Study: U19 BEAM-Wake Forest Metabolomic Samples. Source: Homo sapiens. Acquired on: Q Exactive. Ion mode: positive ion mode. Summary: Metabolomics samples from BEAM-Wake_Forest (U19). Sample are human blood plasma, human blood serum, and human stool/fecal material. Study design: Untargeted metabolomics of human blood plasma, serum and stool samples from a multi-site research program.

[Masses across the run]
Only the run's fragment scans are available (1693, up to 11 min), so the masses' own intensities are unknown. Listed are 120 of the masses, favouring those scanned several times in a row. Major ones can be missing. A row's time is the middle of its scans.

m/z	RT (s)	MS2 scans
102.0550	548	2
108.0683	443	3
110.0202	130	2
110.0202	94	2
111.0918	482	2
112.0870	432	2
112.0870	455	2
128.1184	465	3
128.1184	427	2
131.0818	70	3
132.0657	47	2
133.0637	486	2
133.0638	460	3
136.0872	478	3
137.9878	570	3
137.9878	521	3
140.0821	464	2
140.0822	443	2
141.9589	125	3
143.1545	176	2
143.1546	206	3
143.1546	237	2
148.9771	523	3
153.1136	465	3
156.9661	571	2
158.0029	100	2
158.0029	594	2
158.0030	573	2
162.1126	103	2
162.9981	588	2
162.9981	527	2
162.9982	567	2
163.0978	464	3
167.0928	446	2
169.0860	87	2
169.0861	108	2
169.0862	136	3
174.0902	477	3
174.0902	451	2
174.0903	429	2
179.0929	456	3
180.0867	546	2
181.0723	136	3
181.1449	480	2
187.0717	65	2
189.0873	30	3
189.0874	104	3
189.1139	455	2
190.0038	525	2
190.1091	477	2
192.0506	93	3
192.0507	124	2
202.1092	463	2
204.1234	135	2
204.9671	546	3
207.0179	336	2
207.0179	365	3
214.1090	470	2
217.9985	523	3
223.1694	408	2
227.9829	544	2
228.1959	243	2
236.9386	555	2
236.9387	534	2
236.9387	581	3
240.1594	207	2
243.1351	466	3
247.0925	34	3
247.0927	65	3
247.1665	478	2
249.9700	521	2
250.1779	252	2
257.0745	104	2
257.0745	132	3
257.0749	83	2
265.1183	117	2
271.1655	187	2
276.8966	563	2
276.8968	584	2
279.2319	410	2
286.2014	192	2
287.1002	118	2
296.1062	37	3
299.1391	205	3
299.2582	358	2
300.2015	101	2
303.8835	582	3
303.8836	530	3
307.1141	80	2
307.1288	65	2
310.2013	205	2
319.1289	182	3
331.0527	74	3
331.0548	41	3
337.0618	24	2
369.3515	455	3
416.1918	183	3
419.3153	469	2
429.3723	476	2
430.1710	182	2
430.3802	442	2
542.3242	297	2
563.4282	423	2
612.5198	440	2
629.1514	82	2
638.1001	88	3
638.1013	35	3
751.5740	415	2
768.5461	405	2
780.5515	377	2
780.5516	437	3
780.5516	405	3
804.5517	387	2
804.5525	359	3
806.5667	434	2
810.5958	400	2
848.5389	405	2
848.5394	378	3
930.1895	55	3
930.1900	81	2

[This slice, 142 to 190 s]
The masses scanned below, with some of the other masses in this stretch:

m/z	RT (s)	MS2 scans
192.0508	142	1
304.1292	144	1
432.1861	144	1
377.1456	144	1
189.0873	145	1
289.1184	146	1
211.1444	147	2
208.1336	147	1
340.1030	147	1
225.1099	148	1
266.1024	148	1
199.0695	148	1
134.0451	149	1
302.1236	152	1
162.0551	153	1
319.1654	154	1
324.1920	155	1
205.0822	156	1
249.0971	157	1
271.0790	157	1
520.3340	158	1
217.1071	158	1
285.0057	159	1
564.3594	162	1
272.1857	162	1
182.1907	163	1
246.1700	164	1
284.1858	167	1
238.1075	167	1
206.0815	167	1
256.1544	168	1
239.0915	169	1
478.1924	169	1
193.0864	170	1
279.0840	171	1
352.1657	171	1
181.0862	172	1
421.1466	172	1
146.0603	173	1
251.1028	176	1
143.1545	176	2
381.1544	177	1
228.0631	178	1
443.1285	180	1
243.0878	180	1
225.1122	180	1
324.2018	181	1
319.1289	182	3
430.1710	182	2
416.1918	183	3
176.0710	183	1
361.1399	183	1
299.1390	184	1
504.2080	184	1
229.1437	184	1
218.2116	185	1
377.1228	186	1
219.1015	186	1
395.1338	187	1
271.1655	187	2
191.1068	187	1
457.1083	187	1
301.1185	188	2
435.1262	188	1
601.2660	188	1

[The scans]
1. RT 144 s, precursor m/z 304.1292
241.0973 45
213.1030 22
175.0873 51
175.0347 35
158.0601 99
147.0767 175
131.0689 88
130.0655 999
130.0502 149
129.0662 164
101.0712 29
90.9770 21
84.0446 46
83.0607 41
Likely indol-3-ylacetylglutamine, NC(=O)CCC(NC(=O)Cc1c[nH]c2ccccc12)C(=O)O (C15H17N3O4, [M+H]+).
Assigned peaks: 83.0607: C4H7N2+; 84.0446: C4H6NO+; 129.0662: C5H9N2O2+; 130.0502: C5H8NO3+ (piece *C(CCC(N)=O)C(=O)O); 130.0655: C9H8N+ indolylmethyl (quinolinium); 147.0767: C5H11N2O3+ (piece *NC(CCC(N)=O)C(=O)O); 158.0601: C10H8NO+ (piece *C(=O)Cc1c[nH]c2ccccc12); 175.0873: C10H11N2O+ (piece *NC(=O)Cc1c[nH]c2ccccc12); 241.0973: C14H13N2O2+
Chance of each structure for C15H17N3O4 [M+H]+: 0.72 indol-3-ylacetylglutamine, NC(=O)CCC(NC(=O)Cc1c[nH]c2ccccc12)C(=O)O; 0.28 not listed

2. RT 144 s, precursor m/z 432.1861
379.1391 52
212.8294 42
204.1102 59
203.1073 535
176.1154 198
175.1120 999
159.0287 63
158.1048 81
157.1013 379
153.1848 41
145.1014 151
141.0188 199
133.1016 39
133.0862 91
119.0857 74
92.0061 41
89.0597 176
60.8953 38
Likely formula C19H26O10 ([M+NH4]+, ion C19H30NO10+).
Assigned peaks: 89.0597: C4H9O2+; 119.0857: C9H11+; 133.0862: C6H13O3+; 141.0188: C6H5O4+; 145.1014: C11H13+; 157.1013: C12H13+; 159.0287: C6H7O5+; 175.1120: C12H15O+; 203.1073: C13H15O2+; 379.1391: C19H23O8+

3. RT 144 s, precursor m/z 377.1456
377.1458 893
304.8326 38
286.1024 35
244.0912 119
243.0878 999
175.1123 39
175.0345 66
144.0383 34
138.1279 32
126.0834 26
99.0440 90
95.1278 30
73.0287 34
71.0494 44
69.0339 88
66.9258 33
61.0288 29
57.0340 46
Level 3: C17H20N4O6 | [M+H]+ | Riboflavin or isomer | OC(Cn1c2nc(=O)[nH]c(=O)c-2nc2cc(C)c(C)cc21)C(O)C(O)CO.
Assigned peaks: 57.0340: C3H5O+; 61.0288: C2H5O2+; 69.0339: C4H5O+; 71.0494: C4H7O+; 73.0287: C3H5O2+; 99.0440: C5H7O2+; 243.0878: C12H11N4O2+; 377.1458: precursor

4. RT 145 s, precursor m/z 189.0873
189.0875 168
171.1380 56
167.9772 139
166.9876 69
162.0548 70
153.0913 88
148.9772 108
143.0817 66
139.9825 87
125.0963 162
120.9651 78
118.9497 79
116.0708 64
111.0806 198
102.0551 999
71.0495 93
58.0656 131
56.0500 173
The ion is C7H13N2O4+. A better scan would help confirm this.
Assigned peaks: 56.0500: C3H6N+; 58.0656: C3H8N+; 71.0495: C4H7O+; 102.0551: C4H8NO2+; 116.0708: C5H10NO2+; 143.0817: C6H11N2O2+; 189.0875: precursor

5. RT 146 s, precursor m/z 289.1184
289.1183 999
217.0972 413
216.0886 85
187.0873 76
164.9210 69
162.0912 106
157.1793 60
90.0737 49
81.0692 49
Likely formula C15H16N2O4 ([M+H]+, ion C15H17N2O4+).
Assigned peaks: 81.0692: C6H9+; 162.0912: C10H12NO+; 187.0873: C11H11N2O+; 217.0972: C12H13N2O2+; 289.1183: precursor
Chance of each structure for C15H16N2O4 [M+H]+: 0.11 O=C(O)CCOc1ccc2nc3n(c(=O)c2c1)CCCC3; 0.89 not listed

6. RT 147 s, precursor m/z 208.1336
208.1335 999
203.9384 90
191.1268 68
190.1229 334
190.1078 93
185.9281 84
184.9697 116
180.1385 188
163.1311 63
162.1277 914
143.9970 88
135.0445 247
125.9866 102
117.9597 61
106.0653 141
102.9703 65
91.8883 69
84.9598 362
The ion is C12H18NO2+. Class: Pyridines and derivatives.
Assigned peaks: 106.0653: C7H8N+; 135.0445: C8H7O2+; 162.1277: C11H16N+; 180.1385: C11H18NO+; 190.1229: C12H16NO+; 208.1335: precursor

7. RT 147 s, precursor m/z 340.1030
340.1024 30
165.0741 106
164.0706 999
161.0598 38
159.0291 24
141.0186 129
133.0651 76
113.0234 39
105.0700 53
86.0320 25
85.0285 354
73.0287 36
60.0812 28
Likely formula C15H17NO8 ([M+H]+, ion C15H18NO8+).
Assigned peaks: 85.0285: C4H5O2+; 105.0700: C8H9+; 133.0651: C9H9O+; 141.0186: C6H5O4+; 164.0706: C9H10NO2+; 340.1024: precursor
Chance of each structure for C15H17NO8 [M+H]+: 0.29 O=C1CCc2cc(OC3OC(C(=O)O)C(O)C(O)C3O)ccc2N1; 0.04 C=CC(=O)Nc1ccc(OC2OC(C(=O)O)C(O)C(O)C2O)cc1; 0.04 5-Hydroxy-6-methoxyindole glucuronide, COc1cc2[nH]ccc2cc1OC1OC(C(=O)O)C(O)C(O)C1O; 0.63 not listed

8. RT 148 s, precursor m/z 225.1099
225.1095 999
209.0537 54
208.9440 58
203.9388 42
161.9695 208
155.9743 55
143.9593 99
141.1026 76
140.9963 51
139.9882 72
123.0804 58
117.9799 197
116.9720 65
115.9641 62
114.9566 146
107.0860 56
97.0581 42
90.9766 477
Tentative composition C10H18NaO4+. This spectrum alone may not be enough to confirm it. Some main peaks are unassigned, so the spectrum may be mixed.

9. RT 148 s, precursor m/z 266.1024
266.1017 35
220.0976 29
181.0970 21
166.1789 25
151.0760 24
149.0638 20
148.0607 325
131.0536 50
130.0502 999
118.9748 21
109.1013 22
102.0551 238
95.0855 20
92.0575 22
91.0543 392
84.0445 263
Level 2: N-Phenylacetylglutamic acid | C13H15NO5 | [M+H]+ | O=C(O)CCC(NC(=O)Cc1ccccc1)C(=O)O.
Assigned peaks: 84.0445: C4H6NO+; 91.0543: C7H7+ benzyl/tropylium; 102.0551: C4H8NO2+; 130.0502: C5H8NO3+; 148.0607: C5H10NO4+ (piece *NC(CCC(=O)O)C(=O)O); 220.0976: C12H14NO3+; 266.1017: precursor

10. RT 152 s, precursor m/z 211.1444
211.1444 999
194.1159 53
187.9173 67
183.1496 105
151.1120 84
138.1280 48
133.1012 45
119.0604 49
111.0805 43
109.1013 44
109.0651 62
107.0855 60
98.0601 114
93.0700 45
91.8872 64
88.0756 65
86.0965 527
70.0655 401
Tentative: Cyclo(proline-leucine) (C11H18N2O2, [M+H]+), CC(C)CC1N=C(O)C2CCCN2C1=O, or a close isomer.
Assigned peaks: 70.0655: C4H8N+; 86.0965: C5H12N+; 98.0601: C5H8NO+; 138.1280: C9H16N+; 183.1496: C10H19N2O+; 211.1444: precursor

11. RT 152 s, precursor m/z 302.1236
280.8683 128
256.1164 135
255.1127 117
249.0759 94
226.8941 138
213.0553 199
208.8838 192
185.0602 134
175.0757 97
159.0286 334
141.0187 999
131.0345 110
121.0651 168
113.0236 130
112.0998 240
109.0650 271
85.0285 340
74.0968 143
The ion is C13H20NO7+.
Assigned peaks: 85.0285: C4H5O2+; 109.0650: C7H9O+; 113.0236: C5H5O3+; 121.0651: C8H9O+; 131.0345: C5H7O4+; 141.0187: C6H5O4+; 159.0286: C6H7O5+; 175.0757: C11H11O2+; 185.0602: C12H9O2+; 213.0553: C13H9O3+; 249.0759: C13H13O5+

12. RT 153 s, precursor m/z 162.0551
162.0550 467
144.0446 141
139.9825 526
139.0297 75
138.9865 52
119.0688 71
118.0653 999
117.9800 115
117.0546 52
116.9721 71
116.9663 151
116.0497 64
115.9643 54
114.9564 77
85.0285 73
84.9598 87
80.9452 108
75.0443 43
Likely formula C9H7NO2 ([M+H]+, ion C9H8NO2+). Class: Indoles and derivatives.
Assigned peaks: 85.0285: C4H5O2+; 116.0497: C8H6N+; 118.0653: C8H8N+; 144.0446: C9H6NO+; 162.0550: precursor
Chance of each structure for C9H7NO2 [M+H]+: 0.39 Indole-3-carboxylic acid, O=C(O)c1c[nH]c2ccccc12; 0.05 Indole-5-carboxylic acid, O=C(O)c1ccc2[nH]ccc2c1; 0.56 not listed

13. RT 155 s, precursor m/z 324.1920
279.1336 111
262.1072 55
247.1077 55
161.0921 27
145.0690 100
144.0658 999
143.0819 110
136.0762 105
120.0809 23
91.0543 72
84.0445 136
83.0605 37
Tentative composition C16H26N3O4+. Another ion of the same compound would help confirm this.
Assigned peaks: 84.0445: C4H6NO+; 91.0543: C7H7+; 136.0762: C8H10NO+; 143.0819: C6H11N2O2+; 144.0658: C6H10NO3+; 247.1077: C13H15N2O3+; 279.1336: C14H19N2O4+

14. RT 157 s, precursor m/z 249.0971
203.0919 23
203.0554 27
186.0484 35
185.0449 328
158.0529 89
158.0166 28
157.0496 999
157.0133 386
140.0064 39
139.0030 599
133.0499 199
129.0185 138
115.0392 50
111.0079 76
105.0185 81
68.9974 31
Likely formula C10H16O7 ([M+H]+, ion C10H17O7+).
Assigned peaks: 105.0185: C3H5O4+; 111.0079: C5H3O3+; 115.0392: C5H7O3+; 129.0185: C5H5O4+; 133.0499: C5H9O4+; 157.0496: C7H9O4+; 185.0449: C8H9O5+

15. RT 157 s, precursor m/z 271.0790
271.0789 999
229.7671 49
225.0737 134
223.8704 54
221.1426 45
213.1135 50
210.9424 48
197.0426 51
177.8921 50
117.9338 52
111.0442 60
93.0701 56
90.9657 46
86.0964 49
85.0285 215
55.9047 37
Comes out with scan 14, and together they fit one molecule, C10H16O7, as [M+H]+ there and [M+Na]+ here. Without that clue: Losses from the precursor: CH2O2 to 225.0737. By mass alone: 111.0442 C6H7O2+, 93.0701 C7H9+, 85.0285 C4H5O2+. No formula scored well. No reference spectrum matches.

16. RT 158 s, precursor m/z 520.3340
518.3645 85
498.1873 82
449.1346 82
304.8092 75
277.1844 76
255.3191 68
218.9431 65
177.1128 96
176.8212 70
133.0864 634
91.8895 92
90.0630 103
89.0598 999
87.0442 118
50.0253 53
[M+NH4]+ of C22H46O12; best candidate, uncertain: undecaethylene glycol, OCCOCCOCCOCCOCCOCCOCCOCCOCCOCCOCCO. A better scan would help confirm this.
Assigned peaks: 87.0442: C4H7O2+; 89.0598: C4H9O2+; 133.0864: C6H13O3+; 177.1128: C8H17O4+
Chance of each structure for C22H46O12 [M+NH4]+: 0.53 undecaethylene glycol, OCCOCCOCCOCCOCCOCCOCCOCCOCCOCCOCCO; 0.47 not listed

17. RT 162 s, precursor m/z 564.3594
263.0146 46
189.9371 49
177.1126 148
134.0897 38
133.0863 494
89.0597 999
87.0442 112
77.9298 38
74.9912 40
dodecaethylene glycol, OCCOCCOCCOCCOCCOCCOCCOCCOCCOCCOCCOCCO; C24H50O13, [M+NH4]+. No standard was run.
Assigned peaks: 87.0442: C4H7O2+; 89.0597: C4H9O2+ (piece *CCOCCO); 133.0863: C6H13O3+ (piece *CCOCCOCCO); 177.1126: C8H17O4+ (piece *CCOCCOCCOCCO)
Chance of each structure for C24H50O13 [M+NH4]+: 0.96 dodecaethylene glycol, OCCOCCOCCOCCOCCOCCOCCOCCOCCOCCOCCOCCO; 0.04 not listed

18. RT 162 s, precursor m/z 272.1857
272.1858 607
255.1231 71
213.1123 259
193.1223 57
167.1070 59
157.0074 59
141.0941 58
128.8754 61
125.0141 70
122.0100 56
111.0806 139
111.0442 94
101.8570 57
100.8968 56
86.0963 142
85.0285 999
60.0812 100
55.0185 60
[M+H]+ of CAR 7:1, C14H25NO4 (rule-based lipid annotation).
Assigned peaks: 55.0185: C3H3O+; 60.0812: C3H10N+; 85.0285: C4H5O2+; 86.0963: C5H12N+; 111.0442: C6H7O2+; 111.0806: C7H11O+; 167.1070: C10H15O2+; 193.1223: C12H17O2+; 213.1123: C11H17O4+; 272.1858: precursor

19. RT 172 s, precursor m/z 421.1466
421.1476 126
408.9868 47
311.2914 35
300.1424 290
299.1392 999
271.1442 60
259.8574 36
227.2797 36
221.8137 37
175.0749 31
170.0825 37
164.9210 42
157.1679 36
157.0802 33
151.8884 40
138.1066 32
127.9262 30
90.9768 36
Tentative composition C19H26NaO9+. A better scan would help confirm this. Some main peaks are unassigned, so the spectrum may be mixed.

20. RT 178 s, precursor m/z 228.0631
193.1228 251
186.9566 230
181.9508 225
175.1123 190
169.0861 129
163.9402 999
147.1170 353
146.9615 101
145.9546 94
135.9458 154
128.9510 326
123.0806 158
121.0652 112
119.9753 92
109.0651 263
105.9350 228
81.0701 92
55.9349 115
Tentative composition C11H11NNaO3+. Another ion of the same compound would help confirm this. Some main peaks are unassigned, so the spectrum may be mixed.

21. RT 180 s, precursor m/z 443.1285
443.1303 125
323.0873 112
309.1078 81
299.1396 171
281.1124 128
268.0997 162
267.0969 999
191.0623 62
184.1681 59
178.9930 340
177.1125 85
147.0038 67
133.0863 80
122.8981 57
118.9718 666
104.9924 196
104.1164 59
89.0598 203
Losses from the precursor: C6H8O6 to 267.0969. By mass alone: 133.0863 C6H13O3+, 89.0598 C4H9O2+. Often a marker: 89.0598 (polyethylene glycol unit); isomers are possible. No formula scored well. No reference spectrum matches.

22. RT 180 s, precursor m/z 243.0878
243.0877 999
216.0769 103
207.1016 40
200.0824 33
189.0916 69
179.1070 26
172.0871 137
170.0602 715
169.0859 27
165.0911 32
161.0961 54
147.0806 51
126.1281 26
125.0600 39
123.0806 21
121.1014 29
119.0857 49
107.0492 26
[M+H]+ of C12H10N4O2; best candidate, uncertain: lumichrome, Cc1cc2nc3[nH]c(=O)[nH]c(=O)c3nc2cc1C.
Assigned peaks: 119.0857: C9H11+; 147.0806: C10H11O+; 170.0602: C11H8NO+; 172.0871: C10H10N3+; 200.0824: C11H10N3O+; 216.0769: C11H10N3O2+; 243.0877: precursor
Chance of each structure for C12H10N4O2 [M+H]+: 0.61 lumichrome, Cc1cc2nc3[nH]c(=O)[nH]c(=O)c3nc2cc1C; 0.06 8,9-dimethyl-1H-pyrimido[5,4-c]cinnoline-2,4-dione, Cc1cc2nnc3c(=O)[nH]c(=O)[nH]c3c2cc1C; 0.03 6,9-dimethyl-1H-benzo[g]pteridine-2,4-dione, Cc1ccc(C)c2nc3c(=O)[nH]c(=O)[nH]c3nc12; 0.30 not listed

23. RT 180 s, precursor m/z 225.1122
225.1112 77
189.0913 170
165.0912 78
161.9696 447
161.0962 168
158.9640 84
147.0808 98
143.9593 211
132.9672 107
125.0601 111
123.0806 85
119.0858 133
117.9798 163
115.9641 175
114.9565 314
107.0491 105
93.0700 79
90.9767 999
Tentative composition C12H17O4+. Some main peaks are unassigned, so the spectrum may be mixed.

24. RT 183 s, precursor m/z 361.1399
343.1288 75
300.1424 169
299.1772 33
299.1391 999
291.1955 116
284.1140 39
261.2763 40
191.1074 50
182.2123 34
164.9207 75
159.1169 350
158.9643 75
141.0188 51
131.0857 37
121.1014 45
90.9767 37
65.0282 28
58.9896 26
Tentative composition C18H21N2O6+. A better scan would help confirm this.
Assigned peaks: 121.1014: C9H13+; 141.0188: C6H5O4+; 159.1169: C12H15+; 191.1074: C12H15O2+; 299.1391: C17H19N2O3+; 343.1288: C18H19N2O5+

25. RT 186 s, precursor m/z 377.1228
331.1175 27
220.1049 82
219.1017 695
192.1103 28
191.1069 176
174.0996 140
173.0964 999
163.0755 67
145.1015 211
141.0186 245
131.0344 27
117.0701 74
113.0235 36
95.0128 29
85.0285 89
Tentative composition C19H21O8+.
Assigned peaks: 85.0285: C4H5O2+; 117.0701: C9H9+; 141.0186: C6H5O4+; 145.1015: C11H13+; 163.0755: C10H11O2+; 173.0964: C12H13O+; 191.1069: C12H15O2+; 219.1017: C13H15O3+

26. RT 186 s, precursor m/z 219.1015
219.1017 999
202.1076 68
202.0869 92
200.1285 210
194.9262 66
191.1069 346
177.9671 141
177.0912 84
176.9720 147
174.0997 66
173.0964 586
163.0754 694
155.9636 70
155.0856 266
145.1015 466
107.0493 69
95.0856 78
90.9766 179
The ion is C13H15O3+.
Assigned peaks: 95.0856: C7H11+; 107.0493: C7H7O+; 145.1015: C11H13+; 155.0856: C12H11+; 163.0754: C10H11O2+; 173.0964: C12H13O+; 177.0912: C11H13O2+; 191.1069: C12H15O2+; 219.1017: precursor

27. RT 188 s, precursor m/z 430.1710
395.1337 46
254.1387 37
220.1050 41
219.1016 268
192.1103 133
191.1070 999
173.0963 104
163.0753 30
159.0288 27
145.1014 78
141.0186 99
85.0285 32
Tentatively CC(Cc1ccc(C(C)C(=O)OC2OC(C(=O)O)C(O)C(O)C2O)cc1)C(=O)O or a related isomer (C19H24O10, [M+NH4]+).
Assigned peaks: 141.0186: C6H5O4+; 145.1014: C11H13+; 173.0963: C12H13O+; 191.1070: C12H15O2+; 219.1016: C13H15O3+; 395.1337: C19H23O9+
Chance of each structure for C19H24O10 [M+NH4]+: 0.17 CC(Cc1ccc(C(C)C(=O)OC2OC(C(=O)O)C(O)C(O)C2O)cc1)C(=O)O; 0.83 not listed

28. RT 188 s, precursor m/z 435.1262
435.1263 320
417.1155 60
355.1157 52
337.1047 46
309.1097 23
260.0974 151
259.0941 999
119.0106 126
Likely formula C19H24O10 ([M+Na]+, ion C19H24NaO10+).
Assigned peaks: 119.0106: C5H4NaO2+; 259.0941: C13H16NaO4+; 355.1157: C18H20NaO6+; 417.1155: C19H22NaO9+; 435.1263: precursor

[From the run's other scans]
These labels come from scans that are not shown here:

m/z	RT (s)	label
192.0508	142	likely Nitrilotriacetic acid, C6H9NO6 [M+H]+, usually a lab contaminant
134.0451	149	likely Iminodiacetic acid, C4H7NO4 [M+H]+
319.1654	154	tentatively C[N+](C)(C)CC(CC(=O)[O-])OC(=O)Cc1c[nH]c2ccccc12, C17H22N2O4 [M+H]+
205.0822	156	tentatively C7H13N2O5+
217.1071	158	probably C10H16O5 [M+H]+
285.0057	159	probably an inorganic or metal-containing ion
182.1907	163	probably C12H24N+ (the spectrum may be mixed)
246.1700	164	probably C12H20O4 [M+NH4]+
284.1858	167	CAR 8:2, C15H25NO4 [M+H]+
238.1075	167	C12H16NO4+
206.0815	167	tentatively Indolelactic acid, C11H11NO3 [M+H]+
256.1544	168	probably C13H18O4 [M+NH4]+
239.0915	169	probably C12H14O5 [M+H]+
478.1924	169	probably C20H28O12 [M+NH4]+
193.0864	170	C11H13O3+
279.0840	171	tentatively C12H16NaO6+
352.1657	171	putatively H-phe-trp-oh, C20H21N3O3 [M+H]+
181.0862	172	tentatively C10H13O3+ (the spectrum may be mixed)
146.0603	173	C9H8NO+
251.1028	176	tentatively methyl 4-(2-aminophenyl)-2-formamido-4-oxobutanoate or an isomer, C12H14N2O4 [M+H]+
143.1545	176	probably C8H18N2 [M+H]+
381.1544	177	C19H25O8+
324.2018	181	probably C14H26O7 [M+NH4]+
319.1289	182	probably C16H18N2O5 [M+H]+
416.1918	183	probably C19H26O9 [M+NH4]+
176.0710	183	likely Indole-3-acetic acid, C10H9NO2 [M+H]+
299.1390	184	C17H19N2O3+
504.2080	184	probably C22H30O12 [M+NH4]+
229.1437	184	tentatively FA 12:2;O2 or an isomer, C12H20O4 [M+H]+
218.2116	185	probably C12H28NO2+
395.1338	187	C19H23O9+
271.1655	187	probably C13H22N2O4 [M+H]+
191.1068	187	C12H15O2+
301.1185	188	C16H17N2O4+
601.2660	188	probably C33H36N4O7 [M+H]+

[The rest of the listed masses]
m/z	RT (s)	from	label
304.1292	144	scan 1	likely indol-3-ylacetylglutamine, C15H17N3O4 [M+H]+
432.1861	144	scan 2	probably C19H26O10 [M+NH4]+
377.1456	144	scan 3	tentatively Riboflavin or an isomer, C17H20N4O6 [M+H]+
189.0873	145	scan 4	probably C7H13N2O4+
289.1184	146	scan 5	probably C15H16N2O4 [M+H]+
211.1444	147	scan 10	tentatively Cyclo(proline-leucine) or an isomer, C11H18N2O2 [M+H]+
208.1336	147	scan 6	C12H18NO2+
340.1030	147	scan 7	probably C15H17NO8 [M+H]+
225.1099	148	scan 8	tentatively C10H18NaO4+ (the spectrum may be mixed)
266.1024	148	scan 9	putatively N-Phenylacetylglutamic acid, C13H15NO5 [M+H]+
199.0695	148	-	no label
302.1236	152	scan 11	C13H20NO7+
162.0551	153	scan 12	probably C9H7NO2 [M+H]+
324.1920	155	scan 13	tentatively C16H26N3O4+
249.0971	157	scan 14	probably C10H16O7 [M+H]+
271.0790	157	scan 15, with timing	probably [M+Na]+ of the molecule that gives 249.0971 (C10H16O7)
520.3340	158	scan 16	tentatively undecaethylene glycol, C22H46O12 [M+NH4]+, usually a lab contaminant
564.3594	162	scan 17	dodecaethylene glycol, C24H50O13 [M+NH4]+, usually a lab contaminant
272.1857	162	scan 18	CAR 7:1, C14H25NO4 [M+H]+
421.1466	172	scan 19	tentatively C19H26NaO9+ (the spectrum may be mixed)
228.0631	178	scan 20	tentatively C11H11NNaO3+ (the spectrum may be mixed)
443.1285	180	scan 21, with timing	probably [M+2Na-H]+ of the molecule that gives 416.1918 (C19H26O9)
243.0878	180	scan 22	tentatively lumichrome, C12H10N4O2 [M+H]+
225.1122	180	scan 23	tentatively C12H17O4+ (the spectrum may be mixed)
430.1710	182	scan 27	tentatively CC(Cc1ccc(C(C)C(=O)OC2OC(C(=O)O)C(O)C(O)C2O)cc1)C(=O)O or an isomer, C19H24O10 [M+NH4]+
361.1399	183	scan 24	tentatively C18H21N2O6+
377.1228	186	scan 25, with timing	probably [M+H-2H2O]+ of the molecule that gives 430.1710 (C19H24O10)
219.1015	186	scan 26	C13H15O3+
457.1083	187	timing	probably [M+2Na-H]+ of the molecule that gives 435.1262 (C19H24O10)
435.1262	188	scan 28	probably C19H24O10 [M+Na]+

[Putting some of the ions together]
- At 157 s, 2 masses probably come from one molecule, C10H16O7: 249.0971 [M+H]+ and 271.0790 [M+Na]+.
- At 182 s, 2 masses probably come from one molecule, tentatively CC(Cc1ccc(C(C)C(=O)OC2OC(C(=O)O)C(O)C(O)C2O)cc1)C(=O)O or an isomer (C19H24O10): 430.1710 [M+NH4]+ and 377.1228 [M+H-2H2O]+.
- At 183 s, 2 masses probably come from one molecule, C19H26O9: 416.1918 [M+NH4]+ and 443.1285 [M+2Na-H]+.
- At 188 s, 2 masses probably come from one molecule, C19H24O10: 435.1262 [M+Na]+ and 457.1083 [M+2Na-H]+.